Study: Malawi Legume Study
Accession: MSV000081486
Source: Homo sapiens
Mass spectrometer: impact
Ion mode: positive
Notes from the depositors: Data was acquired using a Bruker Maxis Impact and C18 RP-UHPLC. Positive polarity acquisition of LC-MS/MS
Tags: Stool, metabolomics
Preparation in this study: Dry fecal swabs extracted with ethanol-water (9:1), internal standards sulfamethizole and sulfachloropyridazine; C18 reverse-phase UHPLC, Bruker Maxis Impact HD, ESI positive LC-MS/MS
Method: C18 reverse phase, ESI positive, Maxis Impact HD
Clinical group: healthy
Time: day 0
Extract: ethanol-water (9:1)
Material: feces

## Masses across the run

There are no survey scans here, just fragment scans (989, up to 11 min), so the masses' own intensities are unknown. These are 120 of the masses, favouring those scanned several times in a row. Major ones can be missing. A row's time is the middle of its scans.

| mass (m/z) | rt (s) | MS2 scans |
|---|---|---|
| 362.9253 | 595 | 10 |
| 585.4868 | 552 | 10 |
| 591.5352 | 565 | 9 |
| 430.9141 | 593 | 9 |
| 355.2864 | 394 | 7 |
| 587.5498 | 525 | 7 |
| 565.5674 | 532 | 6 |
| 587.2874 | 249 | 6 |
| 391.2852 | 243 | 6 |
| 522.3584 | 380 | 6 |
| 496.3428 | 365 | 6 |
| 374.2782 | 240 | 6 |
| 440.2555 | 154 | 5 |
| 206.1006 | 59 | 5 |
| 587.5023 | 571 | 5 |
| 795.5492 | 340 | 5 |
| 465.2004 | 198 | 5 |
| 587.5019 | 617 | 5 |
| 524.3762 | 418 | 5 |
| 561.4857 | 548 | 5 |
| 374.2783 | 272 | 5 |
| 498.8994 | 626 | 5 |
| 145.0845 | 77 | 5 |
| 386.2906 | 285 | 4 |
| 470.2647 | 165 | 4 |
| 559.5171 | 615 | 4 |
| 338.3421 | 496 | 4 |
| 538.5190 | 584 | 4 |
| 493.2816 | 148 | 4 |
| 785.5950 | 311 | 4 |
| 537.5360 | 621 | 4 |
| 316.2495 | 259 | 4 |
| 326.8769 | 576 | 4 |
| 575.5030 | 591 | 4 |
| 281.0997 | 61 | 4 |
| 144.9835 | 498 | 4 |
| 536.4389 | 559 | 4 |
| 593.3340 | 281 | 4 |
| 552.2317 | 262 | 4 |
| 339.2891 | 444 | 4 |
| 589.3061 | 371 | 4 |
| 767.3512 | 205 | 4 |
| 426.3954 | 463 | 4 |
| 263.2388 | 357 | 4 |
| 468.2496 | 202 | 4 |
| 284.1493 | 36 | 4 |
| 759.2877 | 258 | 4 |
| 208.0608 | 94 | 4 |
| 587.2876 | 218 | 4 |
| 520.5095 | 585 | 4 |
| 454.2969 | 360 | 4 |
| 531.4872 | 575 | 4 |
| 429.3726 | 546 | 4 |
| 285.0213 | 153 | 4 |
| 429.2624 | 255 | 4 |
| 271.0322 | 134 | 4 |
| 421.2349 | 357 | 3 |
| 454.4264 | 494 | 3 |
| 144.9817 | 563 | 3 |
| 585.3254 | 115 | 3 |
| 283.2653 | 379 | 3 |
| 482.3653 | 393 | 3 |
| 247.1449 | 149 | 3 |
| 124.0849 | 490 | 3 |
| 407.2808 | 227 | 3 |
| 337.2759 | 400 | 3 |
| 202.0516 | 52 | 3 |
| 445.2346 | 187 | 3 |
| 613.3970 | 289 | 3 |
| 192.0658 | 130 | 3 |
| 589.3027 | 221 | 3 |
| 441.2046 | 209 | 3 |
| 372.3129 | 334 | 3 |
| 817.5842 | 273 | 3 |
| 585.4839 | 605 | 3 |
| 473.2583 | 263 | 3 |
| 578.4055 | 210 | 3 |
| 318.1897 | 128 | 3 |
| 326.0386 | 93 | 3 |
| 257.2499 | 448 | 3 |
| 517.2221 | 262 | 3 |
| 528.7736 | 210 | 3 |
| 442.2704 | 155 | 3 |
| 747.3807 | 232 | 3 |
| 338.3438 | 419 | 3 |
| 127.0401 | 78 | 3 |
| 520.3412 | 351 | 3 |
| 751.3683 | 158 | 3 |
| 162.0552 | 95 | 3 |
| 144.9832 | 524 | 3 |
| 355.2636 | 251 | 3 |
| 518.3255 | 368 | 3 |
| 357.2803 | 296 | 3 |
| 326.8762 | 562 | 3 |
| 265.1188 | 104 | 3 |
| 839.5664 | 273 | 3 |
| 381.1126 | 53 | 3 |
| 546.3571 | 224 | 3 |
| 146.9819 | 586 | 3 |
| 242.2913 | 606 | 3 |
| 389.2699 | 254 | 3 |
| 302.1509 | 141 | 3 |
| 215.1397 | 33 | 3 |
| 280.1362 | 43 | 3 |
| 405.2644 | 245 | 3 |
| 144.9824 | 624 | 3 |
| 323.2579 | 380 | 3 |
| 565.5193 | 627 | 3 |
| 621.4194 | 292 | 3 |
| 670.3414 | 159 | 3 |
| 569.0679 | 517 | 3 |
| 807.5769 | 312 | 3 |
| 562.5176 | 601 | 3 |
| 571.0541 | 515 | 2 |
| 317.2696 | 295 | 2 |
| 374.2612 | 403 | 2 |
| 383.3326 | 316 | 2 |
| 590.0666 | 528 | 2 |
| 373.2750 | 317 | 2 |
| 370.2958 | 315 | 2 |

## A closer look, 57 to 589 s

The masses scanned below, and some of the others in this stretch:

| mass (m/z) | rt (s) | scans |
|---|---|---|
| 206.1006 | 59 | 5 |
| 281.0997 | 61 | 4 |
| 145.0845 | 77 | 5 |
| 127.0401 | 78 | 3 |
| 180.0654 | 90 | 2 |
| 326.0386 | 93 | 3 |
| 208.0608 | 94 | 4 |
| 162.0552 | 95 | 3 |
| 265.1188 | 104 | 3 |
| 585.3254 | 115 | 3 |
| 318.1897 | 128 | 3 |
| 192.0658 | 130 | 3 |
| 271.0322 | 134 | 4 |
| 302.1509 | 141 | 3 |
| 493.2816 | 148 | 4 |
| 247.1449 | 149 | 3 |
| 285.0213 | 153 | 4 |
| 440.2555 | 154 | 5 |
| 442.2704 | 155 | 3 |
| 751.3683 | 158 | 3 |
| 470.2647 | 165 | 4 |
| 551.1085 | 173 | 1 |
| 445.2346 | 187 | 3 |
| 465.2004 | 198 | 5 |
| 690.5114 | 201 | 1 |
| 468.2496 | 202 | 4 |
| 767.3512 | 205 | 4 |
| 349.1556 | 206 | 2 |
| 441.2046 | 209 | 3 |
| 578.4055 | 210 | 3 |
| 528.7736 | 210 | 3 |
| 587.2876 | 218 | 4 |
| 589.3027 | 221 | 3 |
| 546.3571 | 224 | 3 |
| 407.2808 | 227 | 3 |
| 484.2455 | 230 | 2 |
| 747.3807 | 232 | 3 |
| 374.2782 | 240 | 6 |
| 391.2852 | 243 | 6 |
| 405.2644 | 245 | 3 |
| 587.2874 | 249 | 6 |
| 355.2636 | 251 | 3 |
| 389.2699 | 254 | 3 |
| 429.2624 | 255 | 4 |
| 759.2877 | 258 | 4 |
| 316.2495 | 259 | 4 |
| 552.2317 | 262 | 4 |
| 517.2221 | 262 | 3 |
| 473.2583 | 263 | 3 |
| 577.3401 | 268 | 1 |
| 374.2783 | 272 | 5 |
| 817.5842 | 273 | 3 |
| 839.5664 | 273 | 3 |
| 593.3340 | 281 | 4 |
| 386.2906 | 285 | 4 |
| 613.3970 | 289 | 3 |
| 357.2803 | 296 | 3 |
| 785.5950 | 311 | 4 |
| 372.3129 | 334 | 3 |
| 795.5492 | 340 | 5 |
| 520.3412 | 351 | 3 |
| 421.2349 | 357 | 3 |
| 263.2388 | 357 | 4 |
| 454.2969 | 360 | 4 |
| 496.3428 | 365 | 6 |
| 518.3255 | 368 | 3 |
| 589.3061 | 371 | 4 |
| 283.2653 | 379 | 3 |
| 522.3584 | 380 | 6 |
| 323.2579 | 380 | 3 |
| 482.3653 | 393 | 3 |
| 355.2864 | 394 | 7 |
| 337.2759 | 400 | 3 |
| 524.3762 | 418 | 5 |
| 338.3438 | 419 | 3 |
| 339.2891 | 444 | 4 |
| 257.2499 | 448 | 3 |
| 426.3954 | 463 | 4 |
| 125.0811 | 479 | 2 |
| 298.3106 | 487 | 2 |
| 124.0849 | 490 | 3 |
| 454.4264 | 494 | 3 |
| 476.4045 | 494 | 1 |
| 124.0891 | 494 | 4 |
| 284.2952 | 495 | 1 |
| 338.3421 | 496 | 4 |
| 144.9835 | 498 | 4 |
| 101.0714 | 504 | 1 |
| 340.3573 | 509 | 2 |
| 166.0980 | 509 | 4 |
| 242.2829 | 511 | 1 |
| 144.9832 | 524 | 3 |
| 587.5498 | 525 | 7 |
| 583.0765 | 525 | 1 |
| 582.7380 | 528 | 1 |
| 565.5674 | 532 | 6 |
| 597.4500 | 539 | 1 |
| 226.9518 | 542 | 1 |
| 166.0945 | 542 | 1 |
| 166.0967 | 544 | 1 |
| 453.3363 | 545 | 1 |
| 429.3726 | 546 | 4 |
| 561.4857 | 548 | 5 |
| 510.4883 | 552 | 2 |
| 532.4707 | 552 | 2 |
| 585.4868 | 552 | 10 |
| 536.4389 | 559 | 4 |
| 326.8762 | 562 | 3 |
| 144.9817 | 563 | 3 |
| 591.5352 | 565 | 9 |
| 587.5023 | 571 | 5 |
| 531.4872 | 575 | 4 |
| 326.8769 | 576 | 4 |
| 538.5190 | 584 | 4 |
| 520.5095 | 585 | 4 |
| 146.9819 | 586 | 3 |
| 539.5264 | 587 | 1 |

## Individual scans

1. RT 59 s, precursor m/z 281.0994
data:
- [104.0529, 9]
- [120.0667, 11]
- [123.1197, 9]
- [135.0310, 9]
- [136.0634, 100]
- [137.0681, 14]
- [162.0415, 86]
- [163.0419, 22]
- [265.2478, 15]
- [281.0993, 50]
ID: Likely formula C10H12N6O4 ([M+H]+, ion C10H13N6O4+).
Fragment ions:
281.0993 C10H13N6O4+ (precursor)
162.0415 C6H4N5O+
135.0310 C5H3N4O+
120.0667 C4H10NO3+
Ranked candidates for C10H12N6O4 [M+H]+:
3-hydroxy-2-(7H-purin-6-ylcarbamoylamino)butanoic acid, CC(O)C(NC(=O)Nc1ncnc2nc[nH]c12)C(=O)O (0.34)
CC(O)C(NC(=O)Nc1ncnc2[nH]ncc12)C(=O)O (0.04)
5-(6-aminopurin-9-yl)-3,4-dihydroxyoxolane-2-carboxamide, NC(=O)C1OC(n2cnc3c(N)ncnc32)C(O)C1O (0.03)
not listed (0.59)

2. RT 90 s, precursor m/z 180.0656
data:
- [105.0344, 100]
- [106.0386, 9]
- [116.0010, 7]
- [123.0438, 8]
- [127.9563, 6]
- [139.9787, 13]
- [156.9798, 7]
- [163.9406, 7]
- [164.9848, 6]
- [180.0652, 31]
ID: Composition C9H10NO3+; not identified further. Class: Benzene and substituted derivatives.
Fragment ions:
180.0652 C9H10NO3+ (precursor)
123.0438 C7H7O2+ (loss of C2H3NO)
105.0344 C7H5O+ (loss of C2H5NO2)

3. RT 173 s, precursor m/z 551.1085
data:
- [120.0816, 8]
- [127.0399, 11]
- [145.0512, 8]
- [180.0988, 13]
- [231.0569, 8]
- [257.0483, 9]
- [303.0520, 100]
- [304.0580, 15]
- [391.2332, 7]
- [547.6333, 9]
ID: Composition C24H23O15+; not identified further. A better scan would help confirm this.
Fragment ions:
303.0520 C15H11O7+
127.0399 C6H7O3+

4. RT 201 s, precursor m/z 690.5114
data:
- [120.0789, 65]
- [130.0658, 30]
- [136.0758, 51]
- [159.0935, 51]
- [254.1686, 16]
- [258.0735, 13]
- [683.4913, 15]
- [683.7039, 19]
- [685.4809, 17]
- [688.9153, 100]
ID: Fragments with one fitting formula: 130.0658 C9H8N+. Possible markers: 130.0658 (indole methylene).

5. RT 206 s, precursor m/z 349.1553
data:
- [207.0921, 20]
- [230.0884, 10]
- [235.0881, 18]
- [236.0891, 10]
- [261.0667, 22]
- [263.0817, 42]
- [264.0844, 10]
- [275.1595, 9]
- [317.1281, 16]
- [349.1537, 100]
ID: Ion formula probably C21H21N2O3+.
Fragment ions:
349.1537 C21H21N2O3+ (precursor)
317.1281 C20H17N2O2+ (loss of CH4O)
263.0817 C16H11N2O2+ (loss of C5H10O)
261.0667 C16H9N2O2+ (loss of C5H12O)
235.0881 C15H11N2O+
207.0921 C14H11N2+

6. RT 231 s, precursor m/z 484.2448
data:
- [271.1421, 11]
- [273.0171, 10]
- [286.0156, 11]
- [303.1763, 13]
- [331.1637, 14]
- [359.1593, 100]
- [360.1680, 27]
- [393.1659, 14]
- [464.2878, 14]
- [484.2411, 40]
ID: Tentative formulas, best first: C26H34N3O6+ 0.08.

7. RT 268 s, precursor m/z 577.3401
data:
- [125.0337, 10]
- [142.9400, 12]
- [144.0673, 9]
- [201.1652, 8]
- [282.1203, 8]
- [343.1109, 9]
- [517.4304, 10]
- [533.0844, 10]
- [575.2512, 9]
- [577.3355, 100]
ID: Ion formula probably C30H50NaO9+. This ion alone may not settle the call.

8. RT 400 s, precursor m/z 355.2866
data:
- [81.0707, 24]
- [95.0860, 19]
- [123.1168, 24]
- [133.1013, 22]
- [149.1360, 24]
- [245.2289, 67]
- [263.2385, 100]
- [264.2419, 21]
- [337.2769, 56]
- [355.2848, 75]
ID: C21H38O4, seen as [M+H]+: MG 18:2. Class: monoacylglycerol.
Fragment ions:
355.2848 C21H39O4+ (precursor)
263.2385 C18H31O+ (loss of C3H8O3)
133.1013 C10H13+
123.1168 C9H15+
95.0860 C7H11+
81.0707 C6H9+

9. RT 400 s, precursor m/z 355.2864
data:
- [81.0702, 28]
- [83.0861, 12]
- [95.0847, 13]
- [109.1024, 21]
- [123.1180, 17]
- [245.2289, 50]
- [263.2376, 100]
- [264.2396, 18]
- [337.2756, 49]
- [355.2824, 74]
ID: Likely formula C21H38O4 ([M+H]+, ion C21H39O4+). Class: Fatty Acyls.
Fragment ions:
355.2824 C21H39O4+ (precursor)
337.2756 C21H37O3+ (loss of H2O)
263.2376 C18H31O+ (loss of C3H8O3)
123.1180 C9H15+
109.1024 C8H13+
95.0847 C7H11+
83.0861 C6H11+
81.0702 C6H9+

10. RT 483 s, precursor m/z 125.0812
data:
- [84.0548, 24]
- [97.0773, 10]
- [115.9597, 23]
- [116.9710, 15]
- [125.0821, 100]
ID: Ion formula probably C5H9N4+. Possibly formed in the source.

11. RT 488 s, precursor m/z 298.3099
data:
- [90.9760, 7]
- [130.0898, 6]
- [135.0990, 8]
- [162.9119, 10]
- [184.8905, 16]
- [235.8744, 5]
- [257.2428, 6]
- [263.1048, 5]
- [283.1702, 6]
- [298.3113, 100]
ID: Ion formula probably C19H40NO+.

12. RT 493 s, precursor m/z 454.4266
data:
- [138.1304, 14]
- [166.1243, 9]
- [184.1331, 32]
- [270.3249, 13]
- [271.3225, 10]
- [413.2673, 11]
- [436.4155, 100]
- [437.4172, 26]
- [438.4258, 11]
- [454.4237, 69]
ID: Composition C28H56NO3+; not identified further.
Fragment ions:
454.4237 C28H56NO3+ (precursor)
436.4155 C28H54NO2+ (loss of H2O)
184.1331 C10H18NO2+

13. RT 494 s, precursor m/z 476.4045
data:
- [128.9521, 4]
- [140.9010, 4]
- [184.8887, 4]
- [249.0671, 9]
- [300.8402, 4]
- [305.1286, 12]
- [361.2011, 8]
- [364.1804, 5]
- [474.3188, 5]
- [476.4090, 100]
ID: Ion formula probably C28H55NNaO3+. This ion alone may not settle the call.

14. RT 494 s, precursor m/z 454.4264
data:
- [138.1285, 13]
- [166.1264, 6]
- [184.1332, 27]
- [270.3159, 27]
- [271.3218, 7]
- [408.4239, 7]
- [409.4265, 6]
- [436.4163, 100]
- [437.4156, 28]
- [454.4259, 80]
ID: Tentatively 10-(octadecylamino)-10-oxodecanoic acid, CCCCCCCCCCCCCCCCCCNC(=O)CCCCCCCCC(=O)O or a related isomer (C28H55NO3, [M+H]+). Class: Fatty Acyls.
Fragment ions:
454.4259 C28H56NO3+ (precursor)
436.4163 C28H54NO2+ (loss of H2O)
270.3159 C18H40N+
184.1332 C10H18NO2+
138.1285 C9H16N+

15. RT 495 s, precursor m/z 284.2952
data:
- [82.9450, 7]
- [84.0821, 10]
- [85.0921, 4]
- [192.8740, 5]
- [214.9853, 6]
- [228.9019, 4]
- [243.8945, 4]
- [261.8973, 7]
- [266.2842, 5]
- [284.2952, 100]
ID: Likely formula C18H37NO ([M+H]+, ion C18H38NO+).

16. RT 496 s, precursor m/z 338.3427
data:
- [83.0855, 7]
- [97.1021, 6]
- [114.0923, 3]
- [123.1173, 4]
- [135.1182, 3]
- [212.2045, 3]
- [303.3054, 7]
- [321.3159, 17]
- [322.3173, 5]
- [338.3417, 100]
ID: Likely formula C22H43NO ([M+H]+, ion C22H44NO+). Class: Fatty Acyls.
Fragment ions:
338.3417 C22H44NO+ (precursor)
321.3159 C22H41O+ (loss of NH3)
303.3054 C22H39+ (loss of H2O + NH3)
123.1173 C9H15+
114.0923 C6H12NO+
97.1021 C7H13+
83.0855 C6H11+

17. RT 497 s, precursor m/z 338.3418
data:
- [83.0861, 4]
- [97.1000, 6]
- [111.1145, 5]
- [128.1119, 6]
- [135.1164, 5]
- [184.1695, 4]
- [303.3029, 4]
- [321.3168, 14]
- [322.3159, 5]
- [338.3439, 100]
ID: A weak lead: FA 22:1 amide, C22H43NO, [M+H]+.
Fragment ions:
338.3439 C22H44NO+ (precursor)
321.3168 C22H41O+ (loss of NH3)
303.3029 C22H39+ (loss of H2O + NH3)
184.1695 C11H22NO+
135.1164 C10H15+
97.1000 C7H13+
83.0861 C6H11+

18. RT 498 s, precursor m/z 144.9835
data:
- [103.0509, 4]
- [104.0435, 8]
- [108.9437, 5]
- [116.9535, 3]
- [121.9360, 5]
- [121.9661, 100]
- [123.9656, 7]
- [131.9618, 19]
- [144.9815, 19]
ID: Ion formula probably C5H2N2NaS+. A better scan would help confirm this. Some main peaks are unassigned, so the spectrum may be mixed.

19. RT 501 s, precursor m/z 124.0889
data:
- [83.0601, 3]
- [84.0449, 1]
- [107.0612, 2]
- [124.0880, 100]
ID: Composition C6H10N3+; not identified further.
Fragment ions:
124.0880 C6H10N3+ (precursor)
107.0612 C6H7N2+ (loss of NH3)
83.0601 C4H7N2+ (loss of C2H3N)

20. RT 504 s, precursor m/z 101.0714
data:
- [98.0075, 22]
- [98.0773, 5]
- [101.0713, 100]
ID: Ion formula probably C4H9N2O+.

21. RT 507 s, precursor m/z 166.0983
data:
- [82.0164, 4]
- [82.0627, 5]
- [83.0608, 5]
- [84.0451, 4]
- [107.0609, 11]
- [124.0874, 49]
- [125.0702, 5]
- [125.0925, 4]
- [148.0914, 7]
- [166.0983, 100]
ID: Likely formula C8H11N3O ([M+H]+, ion C8H12N3O+).
Fragment ions:
166.0983 C8H12N3O+ (precursor)
125.0702 C6H9N2O+ (loss of C2H3N)
124.0874 C6H10N3+ (loss of C2H2O)
107.0609 C6H7N2+ (loss of C2H5NO)
84.0451 C4H6NO+ (loss of C4H6N2)
83.0608 C4H7N2+ (loss of C4H5NO)
Ranked candidates for C8H11N3O [M+H]+:
N-(2,4-diaminophenyl)acetamide, CC(=O)Nc1ccc(N)cc1N (0.06)
CC(=O)Nc1ccc(C)c(N)n1 (in silico) (0.05)
CC(=O)Nc1nc(N)ccc1C (in silico) (0.04)
CC(=O)Nc1cc(C)cc(N)n1 (in silico) (0.04)
not listed (0.81)

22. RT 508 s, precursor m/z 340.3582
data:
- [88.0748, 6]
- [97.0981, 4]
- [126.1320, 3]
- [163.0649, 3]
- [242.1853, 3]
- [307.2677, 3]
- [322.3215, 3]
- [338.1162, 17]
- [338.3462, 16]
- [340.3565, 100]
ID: Ion formula probably C22H46NO+. A better scan would help confirm this.

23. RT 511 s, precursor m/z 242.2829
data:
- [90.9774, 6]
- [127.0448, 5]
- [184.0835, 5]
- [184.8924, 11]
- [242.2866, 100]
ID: Composition C16H36N+; not identified further. A better scan would help confirm this.

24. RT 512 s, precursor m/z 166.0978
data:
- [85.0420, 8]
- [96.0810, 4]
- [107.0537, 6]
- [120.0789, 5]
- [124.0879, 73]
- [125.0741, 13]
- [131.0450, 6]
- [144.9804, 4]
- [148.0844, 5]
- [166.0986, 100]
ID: Ion formula probably C8H12N3O+. A better scan would help confirm this.
Fragment ions:
166.0986 C8H12N3O+ (precursor)
124.0879 C6H10N3+ (loss of C2H2O)
96.0810 C6H10N+ (loss of C2H2N2O)

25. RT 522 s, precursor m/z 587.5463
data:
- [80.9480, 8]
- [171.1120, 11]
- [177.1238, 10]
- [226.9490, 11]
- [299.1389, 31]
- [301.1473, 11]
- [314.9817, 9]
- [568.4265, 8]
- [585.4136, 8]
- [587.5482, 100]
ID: Ion formula probably C36H72N2NaO2+. This ion alone may not settle the call.

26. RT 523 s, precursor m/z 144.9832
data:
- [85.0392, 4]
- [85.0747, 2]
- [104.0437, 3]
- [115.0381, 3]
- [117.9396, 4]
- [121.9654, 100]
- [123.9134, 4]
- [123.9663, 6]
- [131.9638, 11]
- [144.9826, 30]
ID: Ion formula probably C5H2N2NaS+. A better scan would help confirm this. Some main peaks are unassigned, so the spectrum may be mixed.

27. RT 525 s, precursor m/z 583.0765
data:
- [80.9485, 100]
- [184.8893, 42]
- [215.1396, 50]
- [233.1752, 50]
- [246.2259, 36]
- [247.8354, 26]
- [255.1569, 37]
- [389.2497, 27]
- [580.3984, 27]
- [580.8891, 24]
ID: Reads as inorganic or metal-containing ion. A better scan would help confirm this.

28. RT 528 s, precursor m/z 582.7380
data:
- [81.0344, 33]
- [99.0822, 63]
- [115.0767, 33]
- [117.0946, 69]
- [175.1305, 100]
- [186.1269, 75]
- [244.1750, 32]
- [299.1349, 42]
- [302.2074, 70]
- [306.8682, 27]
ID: Fragments with one fitting formula: 115.0767 C6H11O2+, 81.0344 C5H5O+.

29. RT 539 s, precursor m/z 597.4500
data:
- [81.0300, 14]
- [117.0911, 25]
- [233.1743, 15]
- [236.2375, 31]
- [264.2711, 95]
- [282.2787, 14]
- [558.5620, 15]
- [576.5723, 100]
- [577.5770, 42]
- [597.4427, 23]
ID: Ion formula probably C36H62NaO5+. This ion alone may not settle the call. Some main peaks are unassigned, so the spectrum may be mixed.

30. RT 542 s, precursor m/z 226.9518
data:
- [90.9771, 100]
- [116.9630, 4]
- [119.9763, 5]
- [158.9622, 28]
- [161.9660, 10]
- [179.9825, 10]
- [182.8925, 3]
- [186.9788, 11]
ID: Reads as salt cluster ion.

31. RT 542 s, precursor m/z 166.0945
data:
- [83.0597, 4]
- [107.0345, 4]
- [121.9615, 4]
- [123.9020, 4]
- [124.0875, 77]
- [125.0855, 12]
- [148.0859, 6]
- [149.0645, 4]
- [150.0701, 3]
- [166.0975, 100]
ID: Tentative formulas, best first: C6H13N3NaO+ 0.37.

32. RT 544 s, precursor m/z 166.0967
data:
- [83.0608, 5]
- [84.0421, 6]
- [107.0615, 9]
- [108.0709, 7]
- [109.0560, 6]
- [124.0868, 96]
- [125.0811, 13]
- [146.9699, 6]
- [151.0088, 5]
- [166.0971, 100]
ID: Ion formula probably C8H12N3O+. A better scan would help confirm this.
Fragment ions:
166.0971 C8H12N3O+ (precursor)
124.0868 C6H10N3+ (loss of C2H2O)
107.0615 C6H7N2+ (loss of C2H5NO)
83.0608 C4H7N2+ (loss of C4H5NO)

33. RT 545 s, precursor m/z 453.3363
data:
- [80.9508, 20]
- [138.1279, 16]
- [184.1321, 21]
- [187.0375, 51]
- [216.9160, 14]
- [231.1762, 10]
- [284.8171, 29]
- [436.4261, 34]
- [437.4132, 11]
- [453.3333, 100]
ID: Ion formula probably C30H45O3+.

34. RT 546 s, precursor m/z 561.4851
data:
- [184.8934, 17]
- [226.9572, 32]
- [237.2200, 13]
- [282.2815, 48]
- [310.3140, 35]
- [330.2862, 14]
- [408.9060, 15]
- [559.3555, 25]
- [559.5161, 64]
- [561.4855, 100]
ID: Composition C34H66NaO4+; not identified further. This ion alone may not settle the call. Some main peaks are unassigned, so the spectrum may be mixed.

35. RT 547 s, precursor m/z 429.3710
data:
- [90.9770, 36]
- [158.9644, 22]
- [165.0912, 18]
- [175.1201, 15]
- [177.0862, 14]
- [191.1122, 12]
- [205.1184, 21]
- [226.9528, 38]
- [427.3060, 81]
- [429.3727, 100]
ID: Composition C29H49O2+; not identified further. A better scan would help confirm this. Some main peaks are unassigned, so the spectrum may be mixed.

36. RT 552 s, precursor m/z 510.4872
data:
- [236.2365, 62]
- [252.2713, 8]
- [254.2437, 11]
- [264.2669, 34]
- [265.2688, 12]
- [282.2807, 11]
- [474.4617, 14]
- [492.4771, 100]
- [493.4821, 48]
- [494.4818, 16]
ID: Level 3: Cer 32:1;O2 | C32H63NO3 | [M+H]+.
Fragment ions:
492.4771 C32H62NO2+ (loss of H2O)
282.2807 C18H36NO+
264.2669 C18H34N+
236.2365 C16H30N+

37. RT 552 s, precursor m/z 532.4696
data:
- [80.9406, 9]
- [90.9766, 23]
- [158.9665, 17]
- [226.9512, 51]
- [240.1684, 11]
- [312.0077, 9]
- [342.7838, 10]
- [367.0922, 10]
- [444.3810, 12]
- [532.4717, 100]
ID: Appears at about the same time as scan 36, and together they fit one molecule, C32H63NO3, as [M+H]+ there and [M+Na]+ here. The ion is then C32H63NNaO3+.

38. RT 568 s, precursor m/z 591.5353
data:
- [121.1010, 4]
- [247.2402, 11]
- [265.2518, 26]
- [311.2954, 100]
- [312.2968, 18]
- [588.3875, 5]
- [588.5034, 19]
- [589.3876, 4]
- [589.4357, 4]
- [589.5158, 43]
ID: Composition C38H71O4+; not identified further. Class: Fatty Acyls.
Fragment ions:
311.2954 C20H39O2+
265.2518 C18H33O+
247.2402 C18H31+

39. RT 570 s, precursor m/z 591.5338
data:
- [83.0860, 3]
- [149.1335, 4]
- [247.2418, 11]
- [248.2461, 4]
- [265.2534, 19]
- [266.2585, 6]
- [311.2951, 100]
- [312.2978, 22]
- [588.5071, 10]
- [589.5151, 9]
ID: Composition C38H71O4+; not identified further.
Fragment ions:
311.2951 C20H39O2+
265.2534 C18H33O+
247.2418 C18H31+

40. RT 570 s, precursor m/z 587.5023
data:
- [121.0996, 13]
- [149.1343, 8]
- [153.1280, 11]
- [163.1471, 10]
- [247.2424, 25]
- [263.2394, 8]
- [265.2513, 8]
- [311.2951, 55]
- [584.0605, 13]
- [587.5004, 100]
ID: Composition C36H68NaO4+; not identified further. This ion alone may not settle the call.
Fragment ions:
587.5004 C36H68NaO4+ (precursor)
311.2951 C20H39O2+
247.2424 C18H31+
153.1280 C10H17O+

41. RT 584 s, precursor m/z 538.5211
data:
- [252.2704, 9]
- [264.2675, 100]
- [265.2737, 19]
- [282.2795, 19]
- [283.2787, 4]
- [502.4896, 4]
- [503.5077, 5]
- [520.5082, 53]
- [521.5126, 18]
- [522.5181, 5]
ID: Cer 18:1;O2/16:0, C34H67NO3, [M+H]+; ceramide by its class-specific fragments.
Fragment ions:
520.5082 C34H66NO2+ (loss of H2O)
282.2795 C18H36NO+
264.2675 C18H34N+
252.2704 C17H34N+

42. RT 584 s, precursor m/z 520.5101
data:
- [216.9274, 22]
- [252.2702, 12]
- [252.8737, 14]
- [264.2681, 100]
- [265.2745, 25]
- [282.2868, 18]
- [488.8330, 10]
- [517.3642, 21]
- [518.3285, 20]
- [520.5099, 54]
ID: Appears at about the same time as scan 41, and together they fit one molecule, C34H67NO3, as [M+H]+ there and [M+H-H2O]+ here. So this ion is probably C34H66NO2+.
Fragment ions:
520.5099 C34H66NO2+ (precursor)
264.2681 C18H34N+
252.2702 C17H34N+

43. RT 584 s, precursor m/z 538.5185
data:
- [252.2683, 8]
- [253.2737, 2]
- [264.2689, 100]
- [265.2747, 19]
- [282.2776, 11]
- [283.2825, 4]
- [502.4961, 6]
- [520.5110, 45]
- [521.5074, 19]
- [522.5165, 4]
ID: The fragments point to ceramide: Cer 18:1;O2/16:0, C34H67NO3, [M+H]+.
Fragment ions:
520.5110 C34H66NO2+ (loss of H2O)
502.4961 C34H64NO+ (loss of 2 H2O)
282.2776 C18H36NO+
264.2689 C18H34N+
252.2683 C17H34N+

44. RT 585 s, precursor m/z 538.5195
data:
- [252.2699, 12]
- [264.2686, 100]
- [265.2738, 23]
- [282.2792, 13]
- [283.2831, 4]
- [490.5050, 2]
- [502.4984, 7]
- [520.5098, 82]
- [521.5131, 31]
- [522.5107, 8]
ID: [M+H]+ of Cer 18:1;O2/16:0, C34H67NO3 (rule-based lipid annotation).
Fragment ions:
520.5098 C34H66NO2+ (loss of H2O)
502.4984 C34H64NO+ (loss of 2 H2O)
282.2792 C18H36NO+
264.2686 C18H34N+
252.2699 C17H34N+

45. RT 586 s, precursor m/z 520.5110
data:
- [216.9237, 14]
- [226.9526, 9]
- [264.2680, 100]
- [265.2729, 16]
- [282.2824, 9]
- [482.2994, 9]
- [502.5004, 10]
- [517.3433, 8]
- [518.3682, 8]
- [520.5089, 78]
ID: Comes out with scan 41, and together they fit one molecule, C34H67NO3, as [M+H]+ there and [M+H-H2O]+ here. The ion is then C34H66NO2+.
Fragment ions:
520.5089 C34H66NO2+ (precursor)
502.5004 C34H64NO+ (loss of H2O)
264.2680 C18H34N+

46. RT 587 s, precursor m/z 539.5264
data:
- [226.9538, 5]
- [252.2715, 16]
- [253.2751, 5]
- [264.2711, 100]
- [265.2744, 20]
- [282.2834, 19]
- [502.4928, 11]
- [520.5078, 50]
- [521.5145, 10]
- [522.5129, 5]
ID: Ion formula probably C34H68NO3+. The selected precursor is its M+1 isotope peak.

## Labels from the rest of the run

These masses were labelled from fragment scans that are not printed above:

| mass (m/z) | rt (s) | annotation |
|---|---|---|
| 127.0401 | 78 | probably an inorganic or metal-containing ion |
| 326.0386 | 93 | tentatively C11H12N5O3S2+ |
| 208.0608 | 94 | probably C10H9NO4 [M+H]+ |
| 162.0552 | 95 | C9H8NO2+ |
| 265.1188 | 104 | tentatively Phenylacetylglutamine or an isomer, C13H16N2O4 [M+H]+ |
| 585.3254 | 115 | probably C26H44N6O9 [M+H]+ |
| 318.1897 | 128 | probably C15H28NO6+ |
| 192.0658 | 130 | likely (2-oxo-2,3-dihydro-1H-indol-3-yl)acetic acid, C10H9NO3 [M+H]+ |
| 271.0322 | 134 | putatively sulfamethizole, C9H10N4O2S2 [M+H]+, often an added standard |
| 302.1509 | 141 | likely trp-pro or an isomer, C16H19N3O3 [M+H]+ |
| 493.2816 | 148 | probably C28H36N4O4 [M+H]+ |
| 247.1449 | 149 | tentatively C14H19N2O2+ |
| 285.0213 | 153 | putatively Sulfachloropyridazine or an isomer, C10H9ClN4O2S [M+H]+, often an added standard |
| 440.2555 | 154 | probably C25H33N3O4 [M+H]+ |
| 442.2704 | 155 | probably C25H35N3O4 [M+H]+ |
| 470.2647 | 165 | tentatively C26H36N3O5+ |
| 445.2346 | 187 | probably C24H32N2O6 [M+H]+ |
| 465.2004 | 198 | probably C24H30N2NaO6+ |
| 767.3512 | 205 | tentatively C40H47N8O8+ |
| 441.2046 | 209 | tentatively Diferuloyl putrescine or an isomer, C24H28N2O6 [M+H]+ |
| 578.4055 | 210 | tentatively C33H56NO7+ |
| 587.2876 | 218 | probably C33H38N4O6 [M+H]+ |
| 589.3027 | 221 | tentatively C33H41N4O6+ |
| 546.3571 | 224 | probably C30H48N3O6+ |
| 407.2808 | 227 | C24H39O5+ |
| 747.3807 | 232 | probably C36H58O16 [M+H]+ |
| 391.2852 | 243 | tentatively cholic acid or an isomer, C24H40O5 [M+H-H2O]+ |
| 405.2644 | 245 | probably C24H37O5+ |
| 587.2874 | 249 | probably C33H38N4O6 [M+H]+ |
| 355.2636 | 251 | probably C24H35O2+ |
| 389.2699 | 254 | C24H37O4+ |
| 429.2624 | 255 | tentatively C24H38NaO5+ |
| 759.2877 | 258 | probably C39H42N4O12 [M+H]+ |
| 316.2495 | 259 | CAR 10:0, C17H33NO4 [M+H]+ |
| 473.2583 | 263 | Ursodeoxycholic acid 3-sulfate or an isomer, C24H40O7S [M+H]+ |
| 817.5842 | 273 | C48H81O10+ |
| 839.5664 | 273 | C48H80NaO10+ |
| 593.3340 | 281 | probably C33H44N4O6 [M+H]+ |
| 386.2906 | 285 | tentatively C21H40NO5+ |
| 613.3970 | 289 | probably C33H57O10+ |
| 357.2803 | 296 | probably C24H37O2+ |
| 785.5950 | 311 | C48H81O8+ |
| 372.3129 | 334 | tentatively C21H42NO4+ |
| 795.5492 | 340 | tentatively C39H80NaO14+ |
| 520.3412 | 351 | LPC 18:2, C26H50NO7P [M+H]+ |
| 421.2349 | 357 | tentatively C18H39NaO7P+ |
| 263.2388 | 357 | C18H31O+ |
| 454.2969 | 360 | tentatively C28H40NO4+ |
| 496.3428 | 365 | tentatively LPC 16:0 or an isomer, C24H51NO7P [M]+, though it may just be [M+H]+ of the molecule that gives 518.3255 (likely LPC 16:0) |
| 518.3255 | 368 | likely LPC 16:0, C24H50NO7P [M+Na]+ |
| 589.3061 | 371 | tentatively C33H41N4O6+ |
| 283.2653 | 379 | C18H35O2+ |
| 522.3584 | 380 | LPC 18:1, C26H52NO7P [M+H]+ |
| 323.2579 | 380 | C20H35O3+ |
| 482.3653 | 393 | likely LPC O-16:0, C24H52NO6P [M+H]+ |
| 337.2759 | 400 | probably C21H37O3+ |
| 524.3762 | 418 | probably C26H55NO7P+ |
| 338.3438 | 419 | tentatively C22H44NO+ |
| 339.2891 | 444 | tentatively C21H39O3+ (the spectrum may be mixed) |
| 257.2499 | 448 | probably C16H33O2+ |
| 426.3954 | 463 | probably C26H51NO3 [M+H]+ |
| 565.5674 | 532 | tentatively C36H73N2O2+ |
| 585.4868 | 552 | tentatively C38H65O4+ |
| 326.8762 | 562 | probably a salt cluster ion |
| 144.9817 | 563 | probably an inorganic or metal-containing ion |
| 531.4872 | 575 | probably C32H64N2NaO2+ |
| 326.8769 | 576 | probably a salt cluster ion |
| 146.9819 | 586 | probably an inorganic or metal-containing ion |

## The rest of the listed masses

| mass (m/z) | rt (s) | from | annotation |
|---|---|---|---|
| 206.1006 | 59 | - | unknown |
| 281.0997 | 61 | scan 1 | probably C10H12N6O4 [M+H]+ |
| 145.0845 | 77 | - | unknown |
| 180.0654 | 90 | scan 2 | C9H10NO3+ |
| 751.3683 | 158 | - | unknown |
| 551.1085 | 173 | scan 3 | probably C24H23O15+ |
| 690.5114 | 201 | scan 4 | unknown |
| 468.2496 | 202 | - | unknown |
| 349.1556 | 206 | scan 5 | tentatively C21H21N2O3+ |
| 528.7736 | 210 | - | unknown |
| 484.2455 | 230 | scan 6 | unknown |
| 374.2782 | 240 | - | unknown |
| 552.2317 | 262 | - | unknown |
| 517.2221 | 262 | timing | probably [M+2Na-H]+ of the molecule that gives 473.2583 (Ursodeoxycholic acid 3-sulfate or an isomer) |
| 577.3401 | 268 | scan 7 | tentatively C30H50NaO9+ |
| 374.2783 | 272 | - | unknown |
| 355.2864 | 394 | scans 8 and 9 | putatively MG 18:2, C21H38O4 [M+H]+ |
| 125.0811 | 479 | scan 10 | tentatively C5H9N4+ |
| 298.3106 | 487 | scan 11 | tentatively C19H40NO+ |
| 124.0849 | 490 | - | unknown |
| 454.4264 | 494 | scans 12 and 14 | tentatively 10-(octadecylamino)-10-oxodecanoic acid or an isomer, C28H55NO3 [M+H]+, usually a lab contaminant |
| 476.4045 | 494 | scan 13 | tentatively C28H55NNaO3+ |
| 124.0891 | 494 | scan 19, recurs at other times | C6H10N3+ (perhaps background, or a peak's tail) |
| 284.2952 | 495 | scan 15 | probably C18H37NO [M+H]+ |
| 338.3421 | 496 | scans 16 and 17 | tentatively FA 22:1 amide, C22H43NO [M+H]+, usually a lab contaminant |
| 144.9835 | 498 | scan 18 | tentatively C5H2N2NaS+ (the spectrum may be mixed) |
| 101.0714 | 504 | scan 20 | tentatively C4H9N2O+ |
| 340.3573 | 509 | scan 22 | tentatively C22H46NO+ |
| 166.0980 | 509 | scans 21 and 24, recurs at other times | probably C8H11N3O [M+H]+ (perhaps background, or a peak's tail) |
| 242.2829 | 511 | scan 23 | probably C16H36N+ |
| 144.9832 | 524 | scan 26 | tentatively C5H2N2NaS+ (the spectrum may be mixed) |
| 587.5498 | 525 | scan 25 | tentatively C36H72N2NaO2+ |
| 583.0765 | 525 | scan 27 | probably an inorganic or metal-containing ion |
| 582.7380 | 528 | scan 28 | unknown |
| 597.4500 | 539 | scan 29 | tentatively C36H62NaO5+ (the spectrum may be mixed) |
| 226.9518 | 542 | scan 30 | probably a salt cluster ion |
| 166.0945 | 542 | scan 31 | unknown |
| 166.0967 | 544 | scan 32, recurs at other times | tentatively C8H12N3O+ (perhaps background, or a peak's tail) |
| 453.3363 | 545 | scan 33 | tentatively C30H45O3+ |
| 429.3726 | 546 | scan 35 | probably C29H49O2+ (the spectrum may be mixed) |
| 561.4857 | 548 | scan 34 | probably C34H66NaO4+ (the spectrum may be mixed) |
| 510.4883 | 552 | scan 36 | Cer 32:1;O2, C32H63NO3 [M+H]+ |
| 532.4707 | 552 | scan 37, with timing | probably [M+Na]+ of the molecule that gives 510.4883 (Cer 32:1;O2) |
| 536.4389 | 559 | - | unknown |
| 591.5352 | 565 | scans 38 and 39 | C38H71O4+ |
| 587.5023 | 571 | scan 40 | probably C36H68NaO4+ |
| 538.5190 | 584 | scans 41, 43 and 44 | Cer 18:1;O2/16:0, C34H67NO3 [M+H]+ |
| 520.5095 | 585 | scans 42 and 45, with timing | probably [M+H-H2O]+ of the molecule that gives 538.5190 (Cer 18:1;O2/16:0) |
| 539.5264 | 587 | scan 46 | perhaps an isotope peak of C34H68NO3+ |

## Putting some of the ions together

- At 263 s, 2 masses probably come from one molecule, Ursodeoxycholic acid 3-sulfate or an isomer (C24H40O7S): 473.2583 [M+H]+ and 517.2221 [M+2Na-H]+.
- At 552 s, 2 masses probably come from one molecule, Cer 32:1;O2 (C32H63NO3): 510.4883 [M+H]+ and 532.4707 [M+Na]+.
- At 584 s, 2 masses probably come from one molecule, Cer 18:1;O2/16:0 (C34H67NO3): 538.5190 [M+H]+ and 520.5095 [M+H-H2O]+.